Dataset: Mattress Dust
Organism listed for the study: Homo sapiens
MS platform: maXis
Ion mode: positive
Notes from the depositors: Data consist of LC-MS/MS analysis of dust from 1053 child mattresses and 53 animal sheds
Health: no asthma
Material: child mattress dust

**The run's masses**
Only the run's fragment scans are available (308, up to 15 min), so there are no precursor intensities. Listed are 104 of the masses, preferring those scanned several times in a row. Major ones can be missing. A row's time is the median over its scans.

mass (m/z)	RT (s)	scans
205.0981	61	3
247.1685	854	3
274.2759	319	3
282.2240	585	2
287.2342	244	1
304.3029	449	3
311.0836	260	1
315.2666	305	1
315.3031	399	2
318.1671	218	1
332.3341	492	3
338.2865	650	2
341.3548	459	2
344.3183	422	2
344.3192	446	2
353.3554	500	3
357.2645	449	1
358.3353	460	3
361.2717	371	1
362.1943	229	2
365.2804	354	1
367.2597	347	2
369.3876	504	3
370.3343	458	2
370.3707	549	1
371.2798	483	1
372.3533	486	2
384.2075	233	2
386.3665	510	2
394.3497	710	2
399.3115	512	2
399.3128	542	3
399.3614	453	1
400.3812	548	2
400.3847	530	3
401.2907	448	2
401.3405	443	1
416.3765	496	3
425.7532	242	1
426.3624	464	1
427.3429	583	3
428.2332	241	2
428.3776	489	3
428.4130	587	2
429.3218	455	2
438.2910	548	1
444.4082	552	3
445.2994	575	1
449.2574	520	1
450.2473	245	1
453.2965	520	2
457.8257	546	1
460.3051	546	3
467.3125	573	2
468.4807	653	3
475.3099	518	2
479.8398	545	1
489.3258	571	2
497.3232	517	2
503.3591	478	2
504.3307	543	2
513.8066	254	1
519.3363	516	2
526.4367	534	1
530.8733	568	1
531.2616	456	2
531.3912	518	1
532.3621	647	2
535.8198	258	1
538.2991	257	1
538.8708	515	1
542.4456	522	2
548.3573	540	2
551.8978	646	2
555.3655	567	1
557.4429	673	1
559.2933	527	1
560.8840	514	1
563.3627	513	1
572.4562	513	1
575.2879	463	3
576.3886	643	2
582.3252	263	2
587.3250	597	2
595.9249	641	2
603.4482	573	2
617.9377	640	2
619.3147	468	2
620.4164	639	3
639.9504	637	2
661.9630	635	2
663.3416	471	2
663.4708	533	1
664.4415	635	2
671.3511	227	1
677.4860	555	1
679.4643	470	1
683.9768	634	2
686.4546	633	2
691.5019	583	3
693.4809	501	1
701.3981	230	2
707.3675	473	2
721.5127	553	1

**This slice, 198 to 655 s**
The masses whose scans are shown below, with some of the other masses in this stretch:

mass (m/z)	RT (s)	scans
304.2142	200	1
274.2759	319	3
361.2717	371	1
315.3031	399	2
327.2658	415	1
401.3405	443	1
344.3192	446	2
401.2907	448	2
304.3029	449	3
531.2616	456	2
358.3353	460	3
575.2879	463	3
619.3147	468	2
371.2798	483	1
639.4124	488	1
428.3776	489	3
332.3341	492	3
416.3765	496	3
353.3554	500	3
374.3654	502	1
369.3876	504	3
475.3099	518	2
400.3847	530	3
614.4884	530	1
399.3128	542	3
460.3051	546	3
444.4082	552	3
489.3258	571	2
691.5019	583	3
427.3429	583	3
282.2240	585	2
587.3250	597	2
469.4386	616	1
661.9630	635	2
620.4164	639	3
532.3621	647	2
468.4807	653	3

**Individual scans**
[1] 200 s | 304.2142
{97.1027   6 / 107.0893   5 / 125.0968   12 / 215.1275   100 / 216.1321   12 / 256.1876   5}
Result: Ion C15H30NO5+, likely [M]+ of C15H30NO5; structure open. Confidence 0.79.
Annotated peaks:
m/z 256.1876 C14H26NO3+ (loss of CH4O2)
m/z 215.1275 C11H19O4+ (loss of C4H11NO)
m/z 125.0968 C8H13O+
m/z 97.1027 C7H13+
Structure candidates for C15H30NO5 [M]+, most likely first:
C[N+](C)(CCO)CCOC(=O)CCCCCCCC(=O)O (in silico), p=0.18
not listed, p=0.82

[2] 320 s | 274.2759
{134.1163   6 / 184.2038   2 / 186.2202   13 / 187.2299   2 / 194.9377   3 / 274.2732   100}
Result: Best ion formula, uncertain: C16H36NO2+. Confidence 0.80. Likely class: Organonitrogen compounds.
Annotated peaks:
m/z 274.2732 C16H36NO2+ precursor
m/z 186.2202 C12H28N+ (loss of C4H8O2)
m/z 184.2038 C12H26N+ (loss of C4H10O2)
m/z 134.1163 C6H16NO2+

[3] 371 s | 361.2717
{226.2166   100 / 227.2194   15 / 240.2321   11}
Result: Best ion formula, uncertain: C18H37N2O5+. Confidence 0.57. Likely class: Carboxylic acids and derivatives.
Annotated peaks:
m/z 240.2321 C15H30NO+
m/z 226.2166 C14H28NO+

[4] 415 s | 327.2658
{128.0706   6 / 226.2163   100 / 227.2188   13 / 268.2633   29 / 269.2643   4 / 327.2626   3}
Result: Ion C18H35N2O3+, likely [M+H]+ of C18H34N2O3; structure open. Confidence 0.83.
Annotated peaks:
m/z 327.2626 C18H35N2O3+ precursor
m/z 268.2633 C17H34NO+ (loss of CHNO2)
m/z 226.2163 C14H28NO+
m/z 128.0706 C6H10NO2+

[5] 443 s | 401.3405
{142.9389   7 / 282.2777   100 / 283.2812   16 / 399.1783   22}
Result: [M+H]+ of C22H44N2O4; a weak lead is CCCCCCCCCCCCCCCC(=O)NCCN(CCO)CC(=O)O or something close to it. Confidence 0.54. Likely class: Carboxylic acids and derivatives.
Annotated peaks:
m/z 282.2777 C18H36NO+

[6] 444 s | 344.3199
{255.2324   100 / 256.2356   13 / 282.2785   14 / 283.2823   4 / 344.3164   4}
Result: Best ion formula, uncertain: C20H42NO3+. Confidence 0.74.
Annotated peaks:
m/z 344.3164 C20H42NO3+ precursor
m/z 282.2785 C18H36NO+ (loss of C2H6O2)
m/z 255.2324 C16H31O2+ (loss of C4H11NO)

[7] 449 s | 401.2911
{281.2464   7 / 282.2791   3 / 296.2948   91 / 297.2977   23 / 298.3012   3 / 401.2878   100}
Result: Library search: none. Formula candidates: C23H37N4O2+ 0.09.

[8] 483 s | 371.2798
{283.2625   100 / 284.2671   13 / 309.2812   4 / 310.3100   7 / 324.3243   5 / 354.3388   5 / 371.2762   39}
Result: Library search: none. Formula candidates: C21H39O5+ 0.38.

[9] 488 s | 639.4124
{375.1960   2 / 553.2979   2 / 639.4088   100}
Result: Best ion formula, uncertain: C35H59O10+. A better scan would help confirm this. Confidence 0.82.
Annotated peaks:
m/z 639.4088 C35H59O10+ precursor
m/z 553.2979 C29H45O10+ (loss of C6H14)
Structure candidates for C35H58O10 [M+H]+, most likely first:
CCCCCCC1C(=O)OC(C)C(O)C=CC=CC=CC=CC=C(C)C(O)CC(O)CC(O)CC(O)CC(O)CC(O)CC1O, p=0.29
not listed, p=0.71

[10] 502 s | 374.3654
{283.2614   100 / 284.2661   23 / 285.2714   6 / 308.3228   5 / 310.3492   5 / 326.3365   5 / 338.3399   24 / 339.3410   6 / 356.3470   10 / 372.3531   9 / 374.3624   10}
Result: Best ion formula, uncertain: C22H48NO3+. Some main peaks are unassigned, so the spectrum may be mixed.

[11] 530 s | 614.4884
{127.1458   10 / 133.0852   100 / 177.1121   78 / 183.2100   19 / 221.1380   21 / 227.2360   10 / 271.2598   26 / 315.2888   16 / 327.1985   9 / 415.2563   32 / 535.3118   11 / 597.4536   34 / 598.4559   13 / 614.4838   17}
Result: [M+NH4]+ of C31H64O10; a weak lead is CCCCCCCCCCCCCOCCOCCOCCOCCOCCOCCOCCOCCOCCO or something close to it. Confidence 0.51. Likely class: Organooxygen compounds.
Annotated peaks:
m/z 614.4838 C31H68NO10+ precursor
m/z 597.4536 C31H65O10+ (loss of NH3)
m/z 415.2563 C18H39O10+
m/z 315.2888 C19H39O3+
m/z 271.2598 C17H35O2+
m/z 227.2360 C15H31O+
m/z 221.1380 C10H21O5+
m/z 183.2100 C13H27+
m/z 177.1121 C8H17O4+
m/z 133.0852 C6H13O3+
Structure candidates for C31H64O10 [M+NH4]+, most likely first:
CCCCCCCCCCCCCOCCOCCOCCOCCOCCOCCOCCOCCOCCO, p=0.37
CC(C)CCCCCCCCCCOCCOCCOCCOCCOCCOCCOCCOCCOCCO, p=0.06
CCCCCCCCCCC(C)COCCOCCOCCOCCOCCOCCOCCOCCOCCO, p=0.04
not listed, p=0.53

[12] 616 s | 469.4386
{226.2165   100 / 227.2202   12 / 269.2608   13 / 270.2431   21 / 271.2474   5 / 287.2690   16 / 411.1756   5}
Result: [M+H]+ of C28H56N2O3; probably N-[2-[dodecanoyl(2-hydroxyethyl)amino]ethyl]dodecanamide, CCCCCCCCCCCC(=O)NCCN(CCO)C(=O)CCCCCCCCCCC or a near isomer. Confidence 0.71. Likely class: Fatty Acyls.
Annotated peaks:
m/z 287.2690 C16H35N2O2+
m/z 270.2431 C16H32NO2+
m/z 269.2608 C16H33N2O+
m/z 226.2165 C14H28NO+

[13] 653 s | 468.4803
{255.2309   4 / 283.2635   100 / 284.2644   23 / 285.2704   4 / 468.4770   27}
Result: Ion C30H62NO2+, likely [M]+ of C30H62NO2; structure open. Confidence 0.83. Likely class: Fatty Acyls.
Annotated peaks:
m/z 468.4770 C30H62NO2+ precursor
m/z 283.2635 C18H35O2+
Structure candidates for C30H62NO2 [M]+, most likely first:
CCCCCCCCCCCCCCCC(=O)OCC[N+](C)(C)CCCCCCCCCC (in silico), p=0.12
tributyl(2-hexadecanoyloxyethyl)azanium, CCCCCCCCCCCCCCCC(=O)OCC[N+](CCCC)(CCCC)CCCC, p=0.11
not listed, p=0.77

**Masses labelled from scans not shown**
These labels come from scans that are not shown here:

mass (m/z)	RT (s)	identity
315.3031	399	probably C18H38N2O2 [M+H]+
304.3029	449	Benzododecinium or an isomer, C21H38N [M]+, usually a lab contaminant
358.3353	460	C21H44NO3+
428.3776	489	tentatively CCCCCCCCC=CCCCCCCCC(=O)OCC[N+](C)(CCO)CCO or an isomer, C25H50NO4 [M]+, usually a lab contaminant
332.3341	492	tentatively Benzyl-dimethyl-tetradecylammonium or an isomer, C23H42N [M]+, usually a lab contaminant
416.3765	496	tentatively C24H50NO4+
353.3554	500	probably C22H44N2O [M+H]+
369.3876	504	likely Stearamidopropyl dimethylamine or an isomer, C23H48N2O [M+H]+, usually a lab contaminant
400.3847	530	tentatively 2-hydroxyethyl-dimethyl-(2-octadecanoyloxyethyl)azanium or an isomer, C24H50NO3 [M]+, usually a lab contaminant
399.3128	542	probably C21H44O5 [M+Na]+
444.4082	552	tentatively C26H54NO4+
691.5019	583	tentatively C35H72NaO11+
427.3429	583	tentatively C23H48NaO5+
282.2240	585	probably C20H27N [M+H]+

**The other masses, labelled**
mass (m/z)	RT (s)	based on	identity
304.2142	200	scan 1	probably C15H30NO5 [M]+
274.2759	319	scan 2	tentatively C16H36NO2+
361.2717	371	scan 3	tentatively C18H37N2O5+
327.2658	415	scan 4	probably C18H34N2O3 [M+H]+
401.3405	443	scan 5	tentatively CCCCCCCCCCCCCCCC(=O)NCCN(CCO)CC(=O)O or an isomer, C22H44N2O4 [M+H]+, usually a lab contaminant
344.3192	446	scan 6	tentatively C20H42NO3+
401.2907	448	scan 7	no label
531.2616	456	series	likely an ethoxylated polymer, one of a series 44.026 Da apart in neutral mass
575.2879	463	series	likely an ethoxylated polymer, one of a series 44.026 Da apart in neutral mass
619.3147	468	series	likely an ethoxylated polymer, one of a series 44.026 Da apart in neutral mass
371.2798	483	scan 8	no label
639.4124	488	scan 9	tentatively C35H59O10+
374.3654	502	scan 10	tentatively C22H48NO3+ (the spectrum may be mixed)
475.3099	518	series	likely an ethoxylated polymer, one of a series 44.026 Da apart in neutral mass
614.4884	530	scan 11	tentatively CCCCCCCCCCCCCOCCOCCOCCOCCOCCOCCOCCOCCOCCO or an isomer, C31H64O10 [M+NH4]+, usually a lab contaminant
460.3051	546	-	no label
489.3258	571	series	likely an ethoxylated polymer, one of a series 44.026 Da apart in neutral mass
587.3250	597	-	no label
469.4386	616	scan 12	likely N-[2-[dodecanoyl(2-hydroxyethyl)amino]ethyl]dodecanamide or an isomer, C28H56N2O3 [M+H]+, usually a lab contaminant
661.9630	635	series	likely an ethoxylated polymer, one of a series 44.026 Da apart in neutral mass
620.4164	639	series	likely an ethoxylated polymer, one of a series 44.026 Da apart in neutral mass
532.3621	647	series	likely an ethoxylated polymer, one of a series 44.026 Da apart in neutral mass
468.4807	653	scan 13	probably C30H62NO2 [M]+